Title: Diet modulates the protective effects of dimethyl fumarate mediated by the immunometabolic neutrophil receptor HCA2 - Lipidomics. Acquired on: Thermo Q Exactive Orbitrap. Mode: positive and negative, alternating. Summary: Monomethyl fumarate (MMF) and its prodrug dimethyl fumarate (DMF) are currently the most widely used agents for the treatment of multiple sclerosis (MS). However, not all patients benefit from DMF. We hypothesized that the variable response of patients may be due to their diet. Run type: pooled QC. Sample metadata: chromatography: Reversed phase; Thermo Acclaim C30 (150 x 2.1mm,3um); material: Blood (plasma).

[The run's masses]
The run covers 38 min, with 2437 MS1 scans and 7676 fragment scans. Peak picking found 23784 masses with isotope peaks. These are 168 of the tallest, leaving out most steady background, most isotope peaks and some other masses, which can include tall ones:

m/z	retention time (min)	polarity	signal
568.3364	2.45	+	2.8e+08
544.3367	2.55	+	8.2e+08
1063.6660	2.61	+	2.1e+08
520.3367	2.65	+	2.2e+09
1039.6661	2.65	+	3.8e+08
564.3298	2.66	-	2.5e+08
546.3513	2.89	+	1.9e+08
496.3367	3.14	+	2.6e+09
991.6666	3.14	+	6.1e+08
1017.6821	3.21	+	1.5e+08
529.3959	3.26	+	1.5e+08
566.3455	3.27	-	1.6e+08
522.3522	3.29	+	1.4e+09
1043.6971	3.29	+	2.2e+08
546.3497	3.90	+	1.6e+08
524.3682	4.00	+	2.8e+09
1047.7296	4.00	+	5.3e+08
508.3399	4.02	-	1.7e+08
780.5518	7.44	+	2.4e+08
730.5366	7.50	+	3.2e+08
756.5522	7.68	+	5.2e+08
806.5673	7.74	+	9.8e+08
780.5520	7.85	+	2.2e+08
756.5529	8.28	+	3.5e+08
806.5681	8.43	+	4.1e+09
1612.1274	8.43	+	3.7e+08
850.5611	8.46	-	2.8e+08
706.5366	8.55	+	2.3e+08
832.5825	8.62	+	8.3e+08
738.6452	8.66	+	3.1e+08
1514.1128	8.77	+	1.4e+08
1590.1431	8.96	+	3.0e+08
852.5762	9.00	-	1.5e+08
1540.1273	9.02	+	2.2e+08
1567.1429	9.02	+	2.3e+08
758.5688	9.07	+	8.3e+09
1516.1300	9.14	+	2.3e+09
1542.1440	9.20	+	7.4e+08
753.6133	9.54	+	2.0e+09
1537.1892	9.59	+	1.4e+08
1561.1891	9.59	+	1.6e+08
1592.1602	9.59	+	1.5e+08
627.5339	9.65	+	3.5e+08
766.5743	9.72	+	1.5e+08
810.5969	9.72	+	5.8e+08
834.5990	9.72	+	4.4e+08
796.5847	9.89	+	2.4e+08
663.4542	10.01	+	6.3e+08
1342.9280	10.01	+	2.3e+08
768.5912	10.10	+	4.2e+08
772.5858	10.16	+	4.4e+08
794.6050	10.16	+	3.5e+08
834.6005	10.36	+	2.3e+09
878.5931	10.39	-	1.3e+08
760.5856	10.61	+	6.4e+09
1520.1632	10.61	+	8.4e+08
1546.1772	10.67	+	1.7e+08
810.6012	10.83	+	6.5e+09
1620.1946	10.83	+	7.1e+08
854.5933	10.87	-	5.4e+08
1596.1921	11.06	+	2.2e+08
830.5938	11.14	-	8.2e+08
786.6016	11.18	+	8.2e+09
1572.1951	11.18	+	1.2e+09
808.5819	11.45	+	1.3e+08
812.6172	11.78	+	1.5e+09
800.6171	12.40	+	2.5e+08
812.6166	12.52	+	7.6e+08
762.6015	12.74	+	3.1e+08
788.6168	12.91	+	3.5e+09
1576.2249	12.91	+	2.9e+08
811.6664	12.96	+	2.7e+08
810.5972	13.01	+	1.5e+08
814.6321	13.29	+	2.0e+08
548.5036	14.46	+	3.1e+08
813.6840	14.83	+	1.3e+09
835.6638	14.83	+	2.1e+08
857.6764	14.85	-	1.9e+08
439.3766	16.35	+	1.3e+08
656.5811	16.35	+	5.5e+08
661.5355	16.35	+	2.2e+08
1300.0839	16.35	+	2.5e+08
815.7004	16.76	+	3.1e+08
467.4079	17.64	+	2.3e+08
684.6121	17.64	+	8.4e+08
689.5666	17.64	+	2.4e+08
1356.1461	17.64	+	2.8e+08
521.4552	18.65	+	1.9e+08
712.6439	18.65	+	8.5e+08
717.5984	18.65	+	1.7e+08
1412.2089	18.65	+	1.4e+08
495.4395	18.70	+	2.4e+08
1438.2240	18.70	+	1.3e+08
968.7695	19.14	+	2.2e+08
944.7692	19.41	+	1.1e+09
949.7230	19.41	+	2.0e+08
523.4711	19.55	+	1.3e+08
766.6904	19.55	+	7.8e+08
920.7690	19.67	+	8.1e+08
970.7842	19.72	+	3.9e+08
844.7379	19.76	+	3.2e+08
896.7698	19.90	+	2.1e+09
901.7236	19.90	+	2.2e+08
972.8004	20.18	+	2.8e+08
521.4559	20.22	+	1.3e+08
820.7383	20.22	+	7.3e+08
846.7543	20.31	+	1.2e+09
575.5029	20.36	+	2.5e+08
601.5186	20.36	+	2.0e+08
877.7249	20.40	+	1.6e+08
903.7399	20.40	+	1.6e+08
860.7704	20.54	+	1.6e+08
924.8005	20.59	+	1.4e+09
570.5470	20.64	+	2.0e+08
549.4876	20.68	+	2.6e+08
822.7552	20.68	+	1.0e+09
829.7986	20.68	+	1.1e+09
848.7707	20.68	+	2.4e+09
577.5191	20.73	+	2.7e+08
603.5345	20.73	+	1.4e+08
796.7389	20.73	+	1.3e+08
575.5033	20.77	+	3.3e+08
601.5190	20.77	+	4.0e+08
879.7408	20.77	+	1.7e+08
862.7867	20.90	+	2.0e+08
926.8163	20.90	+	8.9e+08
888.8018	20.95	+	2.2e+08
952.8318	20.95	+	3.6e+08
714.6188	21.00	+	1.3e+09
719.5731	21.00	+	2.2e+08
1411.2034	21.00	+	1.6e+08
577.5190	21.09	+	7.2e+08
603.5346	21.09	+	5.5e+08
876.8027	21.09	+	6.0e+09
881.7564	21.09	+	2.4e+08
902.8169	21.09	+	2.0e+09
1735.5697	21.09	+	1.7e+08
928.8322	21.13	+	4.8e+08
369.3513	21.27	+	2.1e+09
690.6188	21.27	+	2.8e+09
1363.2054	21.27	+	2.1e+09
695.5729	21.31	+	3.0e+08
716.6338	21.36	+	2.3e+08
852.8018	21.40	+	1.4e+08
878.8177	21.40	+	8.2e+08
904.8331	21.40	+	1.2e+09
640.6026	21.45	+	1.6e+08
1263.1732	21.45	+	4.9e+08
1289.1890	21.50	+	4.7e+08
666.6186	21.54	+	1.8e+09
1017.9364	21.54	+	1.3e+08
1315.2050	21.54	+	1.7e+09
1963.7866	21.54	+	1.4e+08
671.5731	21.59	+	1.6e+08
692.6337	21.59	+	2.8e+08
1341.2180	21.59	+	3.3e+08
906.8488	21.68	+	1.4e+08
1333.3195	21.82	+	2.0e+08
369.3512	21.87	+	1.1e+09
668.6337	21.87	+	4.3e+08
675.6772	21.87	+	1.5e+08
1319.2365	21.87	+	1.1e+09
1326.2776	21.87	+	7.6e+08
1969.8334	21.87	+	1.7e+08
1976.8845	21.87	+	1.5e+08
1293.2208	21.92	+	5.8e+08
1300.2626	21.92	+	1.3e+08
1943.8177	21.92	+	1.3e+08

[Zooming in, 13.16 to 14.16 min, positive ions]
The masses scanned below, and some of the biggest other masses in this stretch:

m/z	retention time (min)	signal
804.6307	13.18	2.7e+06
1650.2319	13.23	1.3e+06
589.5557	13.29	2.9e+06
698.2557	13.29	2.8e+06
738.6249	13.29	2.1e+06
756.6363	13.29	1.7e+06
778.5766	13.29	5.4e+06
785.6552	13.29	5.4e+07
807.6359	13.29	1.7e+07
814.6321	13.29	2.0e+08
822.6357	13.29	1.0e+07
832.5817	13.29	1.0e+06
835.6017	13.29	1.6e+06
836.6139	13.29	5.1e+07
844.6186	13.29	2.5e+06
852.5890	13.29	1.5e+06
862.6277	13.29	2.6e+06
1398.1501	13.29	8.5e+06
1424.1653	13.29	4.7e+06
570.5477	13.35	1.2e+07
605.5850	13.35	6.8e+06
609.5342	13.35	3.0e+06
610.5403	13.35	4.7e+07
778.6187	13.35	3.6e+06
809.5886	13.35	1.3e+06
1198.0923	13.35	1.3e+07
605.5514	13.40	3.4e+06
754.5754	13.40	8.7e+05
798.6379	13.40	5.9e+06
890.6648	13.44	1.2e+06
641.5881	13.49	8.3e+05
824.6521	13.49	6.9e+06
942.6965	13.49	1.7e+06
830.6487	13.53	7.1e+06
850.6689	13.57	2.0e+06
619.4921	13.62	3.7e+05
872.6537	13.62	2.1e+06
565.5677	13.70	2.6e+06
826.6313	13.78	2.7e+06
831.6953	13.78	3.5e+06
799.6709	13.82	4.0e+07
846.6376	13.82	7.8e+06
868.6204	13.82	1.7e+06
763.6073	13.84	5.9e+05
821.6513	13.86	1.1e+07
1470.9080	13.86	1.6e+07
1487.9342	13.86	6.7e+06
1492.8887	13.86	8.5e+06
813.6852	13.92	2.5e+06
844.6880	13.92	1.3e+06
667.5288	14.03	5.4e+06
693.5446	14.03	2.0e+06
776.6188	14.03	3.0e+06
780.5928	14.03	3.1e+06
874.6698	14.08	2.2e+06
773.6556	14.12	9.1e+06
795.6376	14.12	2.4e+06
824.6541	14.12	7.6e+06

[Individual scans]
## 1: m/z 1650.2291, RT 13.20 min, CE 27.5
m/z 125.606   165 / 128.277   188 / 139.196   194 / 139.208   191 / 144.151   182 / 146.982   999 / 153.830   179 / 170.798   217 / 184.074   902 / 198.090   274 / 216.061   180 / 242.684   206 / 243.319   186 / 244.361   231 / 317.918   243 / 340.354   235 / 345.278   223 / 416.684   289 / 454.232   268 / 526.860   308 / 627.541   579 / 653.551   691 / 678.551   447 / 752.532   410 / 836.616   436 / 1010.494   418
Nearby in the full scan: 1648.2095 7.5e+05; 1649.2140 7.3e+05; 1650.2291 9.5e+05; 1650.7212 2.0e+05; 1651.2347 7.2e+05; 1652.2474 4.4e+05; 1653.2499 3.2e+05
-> Ion formula probably C92H176N2NaO16P2+. This ion alone may not settle the call. Much of the strong signal is not assigned to this ion.

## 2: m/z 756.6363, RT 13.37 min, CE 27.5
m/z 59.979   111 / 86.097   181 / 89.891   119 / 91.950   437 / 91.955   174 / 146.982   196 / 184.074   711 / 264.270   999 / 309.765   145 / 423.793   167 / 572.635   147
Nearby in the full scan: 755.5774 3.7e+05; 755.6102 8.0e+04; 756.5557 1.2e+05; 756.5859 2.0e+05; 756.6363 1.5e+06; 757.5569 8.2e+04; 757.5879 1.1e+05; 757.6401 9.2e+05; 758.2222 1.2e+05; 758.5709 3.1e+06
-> The fragments point to hexosylceramide: HexCer 18:1;O2/20:0, C44H85NO8, [M+H]+.
Peak assignments:
- 264.270 C18H34N+

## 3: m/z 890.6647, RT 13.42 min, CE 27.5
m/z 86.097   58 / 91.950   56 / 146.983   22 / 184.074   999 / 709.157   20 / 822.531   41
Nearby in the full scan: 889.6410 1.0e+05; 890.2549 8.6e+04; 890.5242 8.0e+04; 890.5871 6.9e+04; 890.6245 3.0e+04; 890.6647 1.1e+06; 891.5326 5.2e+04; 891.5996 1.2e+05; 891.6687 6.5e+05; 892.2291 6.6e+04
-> Lipid PC 44:6 (C52H92NO8P, [M+H]+); chains and positions are not fixed. (p = 0.91).
Peak assignments:
- 184.074 C5H15NO4P+
- 86.097 C5H12N+

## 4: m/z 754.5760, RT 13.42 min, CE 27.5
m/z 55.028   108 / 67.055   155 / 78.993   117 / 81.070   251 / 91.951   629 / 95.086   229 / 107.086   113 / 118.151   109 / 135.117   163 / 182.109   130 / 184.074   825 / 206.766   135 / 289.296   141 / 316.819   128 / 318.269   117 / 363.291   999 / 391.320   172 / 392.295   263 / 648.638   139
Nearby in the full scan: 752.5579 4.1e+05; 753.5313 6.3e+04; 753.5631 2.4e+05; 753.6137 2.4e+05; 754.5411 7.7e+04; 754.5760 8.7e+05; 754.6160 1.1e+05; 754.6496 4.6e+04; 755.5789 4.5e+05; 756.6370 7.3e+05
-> The ion is C43H81NO7P+. (p = 0.96). Class: Glycerophospholipids.
Peak assignments:
- 391.320 C25H43O3+
- 363.291 C23H39O3+
- 184.074 C5H15NO4P+
- 135.117 C10H15+
- 107.086 C8H11+
- 95.086 C7H11+
- 81.070 C6H9+
- 67.055 C5H7+

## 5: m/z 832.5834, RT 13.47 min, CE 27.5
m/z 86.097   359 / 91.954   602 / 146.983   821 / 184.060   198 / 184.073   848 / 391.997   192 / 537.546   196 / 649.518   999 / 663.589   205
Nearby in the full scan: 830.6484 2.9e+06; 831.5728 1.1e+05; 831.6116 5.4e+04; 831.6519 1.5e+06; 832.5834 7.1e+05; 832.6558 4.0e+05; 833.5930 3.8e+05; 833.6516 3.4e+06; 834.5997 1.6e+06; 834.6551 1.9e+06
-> Ion C46H84NNaO8P+, likely [M+Na]+ of C46H84NO8P; structure open. (p = 0.90). Class: Glycerophospholipids. A better scan would help confirm this.
Peak assignments:
- 184.060 C8H10NO4+
- 146.983 C2H5NaO4P+
- 86.097 C5H12N+

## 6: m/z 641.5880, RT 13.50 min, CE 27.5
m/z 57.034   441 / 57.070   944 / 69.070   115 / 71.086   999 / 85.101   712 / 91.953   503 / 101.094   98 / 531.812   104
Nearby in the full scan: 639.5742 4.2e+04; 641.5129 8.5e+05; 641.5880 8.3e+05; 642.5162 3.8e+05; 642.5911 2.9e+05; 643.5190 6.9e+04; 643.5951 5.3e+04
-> Tentative formulas, best first: C43H77O3+ 0.70. The first would be C43H76O3 as [M+H]+. Under C43H77O3+: assigned product ions: 85.101 C6H13+, 71.086 C5H11+, 69.070 C5H9+, 57.070 C4H9+, 57.034 C3H5O+. The spectrum may be mixed.

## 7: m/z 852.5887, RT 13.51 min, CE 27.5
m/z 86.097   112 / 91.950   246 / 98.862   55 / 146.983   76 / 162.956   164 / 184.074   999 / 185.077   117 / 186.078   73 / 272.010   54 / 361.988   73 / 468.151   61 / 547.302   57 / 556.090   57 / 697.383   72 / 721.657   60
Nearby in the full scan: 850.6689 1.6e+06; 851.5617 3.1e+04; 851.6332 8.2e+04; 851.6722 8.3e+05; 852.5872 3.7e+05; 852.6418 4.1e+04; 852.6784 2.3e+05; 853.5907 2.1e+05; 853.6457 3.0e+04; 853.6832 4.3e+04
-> Probably PC 38:2, C46H88NO8P, as [M+K]+. This ion alone may not settle the call. (p = 0.77).
Peak assignments:
- 162.956 C2H5KO4P+
- 86.097 C5H12N+

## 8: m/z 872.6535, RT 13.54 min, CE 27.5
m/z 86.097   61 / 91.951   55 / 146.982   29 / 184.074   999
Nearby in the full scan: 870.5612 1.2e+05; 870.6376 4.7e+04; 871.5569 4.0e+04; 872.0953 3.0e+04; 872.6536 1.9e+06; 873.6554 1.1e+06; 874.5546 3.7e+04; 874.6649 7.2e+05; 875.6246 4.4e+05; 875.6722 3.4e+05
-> Probably PC O-44:8, C52H90NO7P, as [M+H]+. A better scan would help confirm this. (p = 0.78).
Peak assignments:
- 184.074 C5H15NO4P+
- 86.097 C5H12N+

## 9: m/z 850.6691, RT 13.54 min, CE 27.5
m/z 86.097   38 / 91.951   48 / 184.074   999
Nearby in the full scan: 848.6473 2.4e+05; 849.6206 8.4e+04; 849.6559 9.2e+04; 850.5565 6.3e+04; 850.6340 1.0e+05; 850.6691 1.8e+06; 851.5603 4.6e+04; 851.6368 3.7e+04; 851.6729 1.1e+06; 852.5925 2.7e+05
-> Level 3: PC O-42:5 | C50H92NO7P | [M+H]+.
Peak assignments:
- 184.074 C5H15NO4P+

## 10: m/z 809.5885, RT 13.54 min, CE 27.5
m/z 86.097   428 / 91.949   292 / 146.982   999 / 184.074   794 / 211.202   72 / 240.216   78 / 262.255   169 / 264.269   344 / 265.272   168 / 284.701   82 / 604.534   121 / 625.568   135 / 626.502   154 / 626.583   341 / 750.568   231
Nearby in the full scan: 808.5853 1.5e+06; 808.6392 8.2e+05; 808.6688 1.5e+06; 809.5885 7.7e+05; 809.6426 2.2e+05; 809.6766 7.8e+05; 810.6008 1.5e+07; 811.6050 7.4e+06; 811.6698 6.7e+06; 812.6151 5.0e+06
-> Ion formula probably C46H83NO8P+. The selected precursor is its M+1 isotope peak. (p = 0.68) The spectrum may be mixed.

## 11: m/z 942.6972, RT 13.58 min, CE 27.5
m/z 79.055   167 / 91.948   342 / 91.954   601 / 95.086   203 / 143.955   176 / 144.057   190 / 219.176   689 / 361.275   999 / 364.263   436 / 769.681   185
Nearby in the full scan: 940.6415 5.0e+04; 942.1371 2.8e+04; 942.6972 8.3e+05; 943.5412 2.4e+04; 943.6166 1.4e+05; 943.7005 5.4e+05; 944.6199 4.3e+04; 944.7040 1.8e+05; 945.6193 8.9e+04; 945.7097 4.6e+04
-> By mass alone: 95.086 C7H11+, 79.055 C6H7+.

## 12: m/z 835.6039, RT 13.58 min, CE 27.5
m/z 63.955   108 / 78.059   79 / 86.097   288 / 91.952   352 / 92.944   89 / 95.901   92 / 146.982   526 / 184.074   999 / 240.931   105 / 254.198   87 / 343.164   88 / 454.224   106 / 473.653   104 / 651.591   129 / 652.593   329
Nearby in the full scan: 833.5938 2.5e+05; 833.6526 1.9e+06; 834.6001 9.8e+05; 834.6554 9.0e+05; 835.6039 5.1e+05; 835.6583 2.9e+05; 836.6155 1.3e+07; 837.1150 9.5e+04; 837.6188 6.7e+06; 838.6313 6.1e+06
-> A weak lead: PC 40:6, C48H84NO8P, [M+H]+. The selected precursor is its M+1 isotope peak. (p = 0.67)

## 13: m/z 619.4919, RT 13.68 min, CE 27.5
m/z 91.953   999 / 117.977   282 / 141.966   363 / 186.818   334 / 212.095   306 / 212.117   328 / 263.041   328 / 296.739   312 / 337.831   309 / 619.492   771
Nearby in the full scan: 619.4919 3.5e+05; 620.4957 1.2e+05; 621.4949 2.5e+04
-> Ion formula probably C36H68NaO6+. This ion alone may not settle the call. Much of the strong signal is not assigned to this ion.

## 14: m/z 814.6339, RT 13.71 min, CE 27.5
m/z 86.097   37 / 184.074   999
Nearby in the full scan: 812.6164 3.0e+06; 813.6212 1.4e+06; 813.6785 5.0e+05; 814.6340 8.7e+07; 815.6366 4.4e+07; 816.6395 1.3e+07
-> This mass peaks at the same time as that of scan 7, and the two masses fit one molecule, C46H88NO8P, as [M+K]+ there and [M+H]+ here. Lipid PC 38:2 (C46H88NO8P, [M+H]+); chains and positions are not fixed. (p = 0.91).
Peak assignments:
- 184.074 C5H15NO4P+

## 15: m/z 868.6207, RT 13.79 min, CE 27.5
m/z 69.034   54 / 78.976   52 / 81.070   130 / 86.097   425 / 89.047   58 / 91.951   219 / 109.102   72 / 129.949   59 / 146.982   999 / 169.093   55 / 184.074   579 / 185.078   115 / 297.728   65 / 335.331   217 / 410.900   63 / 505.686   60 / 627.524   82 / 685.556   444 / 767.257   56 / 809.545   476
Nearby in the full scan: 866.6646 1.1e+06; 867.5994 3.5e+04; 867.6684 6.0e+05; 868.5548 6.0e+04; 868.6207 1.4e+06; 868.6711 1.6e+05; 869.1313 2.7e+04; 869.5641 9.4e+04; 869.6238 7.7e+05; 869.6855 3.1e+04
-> Lipid PC O-42:7 (C50H88NO7P, [M+Na]+); chains and positions are not fixed. This ion alone may not settle the call. (p = 0.93).
Peak assignments:
- 809.545 C47H79NaO7P+ loss of C3H9N
- 146.982 C2H5NaO4P+
- 109.102 C8H13+
- 86.097 C5H12N+
- 81.070 C6H9+
- 69.034 C4H5O+

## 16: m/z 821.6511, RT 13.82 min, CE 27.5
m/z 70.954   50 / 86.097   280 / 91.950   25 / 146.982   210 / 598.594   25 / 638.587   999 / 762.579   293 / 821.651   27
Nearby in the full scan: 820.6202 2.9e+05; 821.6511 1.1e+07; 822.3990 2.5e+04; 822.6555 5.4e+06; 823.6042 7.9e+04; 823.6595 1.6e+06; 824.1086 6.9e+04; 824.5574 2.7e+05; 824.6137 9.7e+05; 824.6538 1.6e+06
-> Ion C46H91N2NaO6P+, likely [M+Na]+ of C46H91N2O6P; structure open. (p = 0.97). Class: Sphingolipids.
Peak assignments:
- 821.651 precursor
- 762.579 C43H82NNaO6P+ loss of C3H9N
- 146.982 C2H5NaO4P+
- 86.097 C5H12N+

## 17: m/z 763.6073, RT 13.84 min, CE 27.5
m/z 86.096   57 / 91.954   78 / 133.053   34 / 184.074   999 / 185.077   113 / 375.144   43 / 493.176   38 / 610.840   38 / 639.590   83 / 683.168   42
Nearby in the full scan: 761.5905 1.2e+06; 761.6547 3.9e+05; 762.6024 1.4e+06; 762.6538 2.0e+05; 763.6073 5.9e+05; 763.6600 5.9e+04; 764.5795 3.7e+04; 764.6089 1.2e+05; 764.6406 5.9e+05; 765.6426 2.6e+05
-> Probably PC 34:0, C42H84NO8P, as [M+H]+. The selected precursor is its M+1 isotope peak. (p = 0.78)

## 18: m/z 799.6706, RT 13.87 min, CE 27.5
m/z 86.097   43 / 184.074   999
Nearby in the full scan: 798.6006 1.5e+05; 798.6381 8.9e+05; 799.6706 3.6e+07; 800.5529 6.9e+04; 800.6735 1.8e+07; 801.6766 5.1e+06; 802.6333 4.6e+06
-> Elutes with scan 16, and together they fit one molecule, C46H91N2O6P, as [M+Na]+ there and [M+H]+ here. Lipid SM 41:2;O2 (C46H91N2O6P, [M+H]+); chains and positions are not fixed. (p = 0.97).
Peak assignments:
- 184.074 C5H15NO4P+
- 86.097 C5H12N+

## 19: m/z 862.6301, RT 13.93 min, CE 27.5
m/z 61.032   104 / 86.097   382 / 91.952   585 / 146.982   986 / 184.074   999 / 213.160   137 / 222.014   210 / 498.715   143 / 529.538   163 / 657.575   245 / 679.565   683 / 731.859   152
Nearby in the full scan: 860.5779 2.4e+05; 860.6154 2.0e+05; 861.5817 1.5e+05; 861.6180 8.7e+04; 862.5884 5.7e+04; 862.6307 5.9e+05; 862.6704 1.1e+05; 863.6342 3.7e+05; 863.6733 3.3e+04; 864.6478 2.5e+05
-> A weak lead: PC 42:6, C50H88NO8P, [M+H]+. A better scan would help confirm this. (p = 0.66).
Peak assignments:
- 529.538 C37H69O+
- 184.074 C5H15NO4P+
- 86.097 C5H12N+

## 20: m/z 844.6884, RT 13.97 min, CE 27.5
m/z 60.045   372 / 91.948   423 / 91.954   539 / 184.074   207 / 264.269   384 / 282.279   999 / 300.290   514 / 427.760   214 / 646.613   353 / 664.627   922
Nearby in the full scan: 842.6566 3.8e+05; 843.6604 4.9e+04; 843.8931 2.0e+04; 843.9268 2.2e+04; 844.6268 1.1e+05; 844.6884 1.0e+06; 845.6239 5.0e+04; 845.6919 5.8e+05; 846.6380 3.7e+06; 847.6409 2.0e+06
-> Ion C48H94NO10+, likely [M+H]+ of C48H93NO10; structure open. (p = 0.96). Class: Sphingolipids.
Peak assignments:
- 664.627 C42H82NO4+ loss of C6H12O6
- 646.613 C42H80NO3+ loss of C6H14O7
- 300.290 C18H38NO2+
- 282.279 C18H36NO+
- 264.269 C18H34N+
- 60.045 C2H6NO+

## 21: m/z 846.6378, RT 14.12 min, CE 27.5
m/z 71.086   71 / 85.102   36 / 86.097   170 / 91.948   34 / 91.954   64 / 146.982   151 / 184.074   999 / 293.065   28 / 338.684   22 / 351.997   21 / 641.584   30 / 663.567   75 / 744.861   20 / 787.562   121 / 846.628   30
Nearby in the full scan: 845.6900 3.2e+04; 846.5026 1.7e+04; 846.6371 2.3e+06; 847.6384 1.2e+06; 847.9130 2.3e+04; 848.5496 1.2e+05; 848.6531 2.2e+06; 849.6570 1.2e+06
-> This mass peaks at the same time as that of scan 15, and the two masses fit one molecule, C50H88NO7P, as [M+Na]+ there and [M+H]+ here. So this ion is probably C50H89NO7P+.
Peak assignments:
- 787.562 C47H80O7P+ loss of C3H9N
- 184.074 C5H15NO4P+
- 86.097 C5H12N+
- 71.086 C5H11+

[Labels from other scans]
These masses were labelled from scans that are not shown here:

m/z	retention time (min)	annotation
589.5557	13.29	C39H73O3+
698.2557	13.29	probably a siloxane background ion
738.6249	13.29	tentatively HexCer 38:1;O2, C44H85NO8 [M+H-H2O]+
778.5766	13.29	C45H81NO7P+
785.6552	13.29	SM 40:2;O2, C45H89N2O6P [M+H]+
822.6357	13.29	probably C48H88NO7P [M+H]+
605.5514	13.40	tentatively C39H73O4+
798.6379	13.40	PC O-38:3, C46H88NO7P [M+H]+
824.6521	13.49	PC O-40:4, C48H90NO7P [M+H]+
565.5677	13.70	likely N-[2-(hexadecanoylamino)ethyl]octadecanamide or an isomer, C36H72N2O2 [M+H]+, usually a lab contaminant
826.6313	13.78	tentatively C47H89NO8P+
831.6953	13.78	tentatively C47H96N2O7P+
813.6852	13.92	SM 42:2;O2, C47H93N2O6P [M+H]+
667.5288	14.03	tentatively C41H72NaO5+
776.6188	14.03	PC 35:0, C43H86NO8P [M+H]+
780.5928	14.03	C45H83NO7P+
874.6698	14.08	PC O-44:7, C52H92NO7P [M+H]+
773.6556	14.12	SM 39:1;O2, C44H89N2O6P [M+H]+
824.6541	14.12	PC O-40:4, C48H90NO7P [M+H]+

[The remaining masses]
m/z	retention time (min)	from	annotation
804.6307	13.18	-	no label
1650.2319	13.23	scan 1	tentatively C92H176N2NaO16P2+ (the spectrum may be mixed)
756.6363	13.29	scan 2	HexCer 18:1;O2/20:0, C44H85NO8 [M+H]+
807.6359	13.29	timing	probably [M+Na]+ of the molecule that gives 785.6552 (SM 40:2;O2)
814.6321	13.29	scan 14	PC 38:2, C46H88NO8P [M+H]+
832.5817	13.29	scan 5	probably C46H84NO8P [M+Na]+
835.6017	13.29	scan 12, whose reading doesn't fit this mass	no label
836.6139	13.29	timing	probably [M+Na]+ of the molecule that gives 814.6321 (PC 38:2)
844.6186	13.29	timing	probably [M+Na]+ of the molecule that gives 822.6357 (C48H88NO7P)
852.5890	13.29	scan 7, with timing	probably [M+K]+ of the molecule that gives 814.6321 (PC 38:2)
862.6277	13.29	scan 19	tentatively PC 42:6, C50H88NO8P [M+H]+
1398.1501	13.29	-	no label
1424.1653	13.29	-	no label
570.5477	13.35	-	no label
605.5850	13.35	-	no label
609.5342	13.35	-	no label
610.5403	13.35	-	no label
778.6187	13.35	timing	probably [M+Na]+ of the molecule that gives 756.6363 (HexCer 18:1;O2/20:0)
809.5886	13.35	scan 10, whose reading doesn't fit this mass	no label
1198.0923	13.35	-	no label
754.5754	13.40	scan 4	C43H81NO7P+
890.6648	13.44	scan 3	PC 44:6, C52H92NO8P [M+H]+
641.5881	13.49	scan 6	no label
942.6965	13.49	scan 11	no label
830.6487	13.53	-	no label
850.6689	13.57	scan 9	PC O-42:5, C50H92NO7P [M+H]+
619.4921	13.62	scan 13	tentatively C36H68NaO6+ (the spectrum may be mixed)
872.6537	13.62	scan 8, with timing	likely PC O-44:8, C52H90NO7P [M+H]+, though it may just be [M+Na]+ of the molecule that gives 850.6689 (PC O-42:5)
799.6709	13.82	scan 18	SM 41:2;O2, C46H91N2O6P [M+H]+
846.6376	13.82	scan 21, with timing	probably [M+H]+ of the molecule that gives 868.6204 (likely PC O-42:7)
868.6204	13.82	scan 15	likely PC O-42:7, C50H88NO7P [M+Na]+
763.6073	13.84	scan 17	perhaps an isotope peak of C42H85NO8P+
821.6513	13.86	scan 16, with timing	probably [M+Na]+ of the molecule that gives 799.6709 (SM 41:2;O2)
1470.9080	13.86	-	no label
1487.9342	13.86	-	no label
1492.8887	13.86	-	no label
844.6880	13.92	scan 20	probably C48H93NO10 [M+H]+
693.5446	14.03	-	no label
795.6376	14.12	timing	probably [M+Na]+ of the molecule that gives 773.6556 (SM 39:1;O2)

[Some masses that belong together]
- At 13.29 min, 3 masses probably come from one molecule, PC 38:2 (C46H88NO8P): 814.6321 [M+H]+, 836.6139 [M+Na]+ and 852.5890 [M+K]+.
- At 13.29 min, 2 masses probably come from one molecule, HexCer 18:1;O2/20:0 (C44H85NO8): 756.6363 [M+H]+ and 778.6187 [M+Na]+.
- At 13.29 min, 2 masses probably come from one molecule, SM 40:2;O2 (C45H89N2O6P): 785.6552 [M+H]+ and 807.6359 [M+Na]+.
- At 13.29 min, 2 masses probably come from one molecule, C48H88NO7P: 822.6357 [M+H]+ and 844.6186 [M+Na]+.
- At 13.82 min, 2 masses probably come from one molecule, SM 41:2;O2 (C46H91N2O6P): 799.6709 [M+H]+ and 821.6513 [M+Na]+.
- At 13.82 min, 2 masses probably come from one molecule, likely PC O-42:7 (C50H88NO7P): 868.6204 [M+Na]+ and 846.6376 [M+H]+.
- At 14.12 min, 2 masses probably come from one molecule, SM 39:1;O2 (C44H89N2O6P): 773.6556 [M+H]+ and 795.6376 [M+Na]+.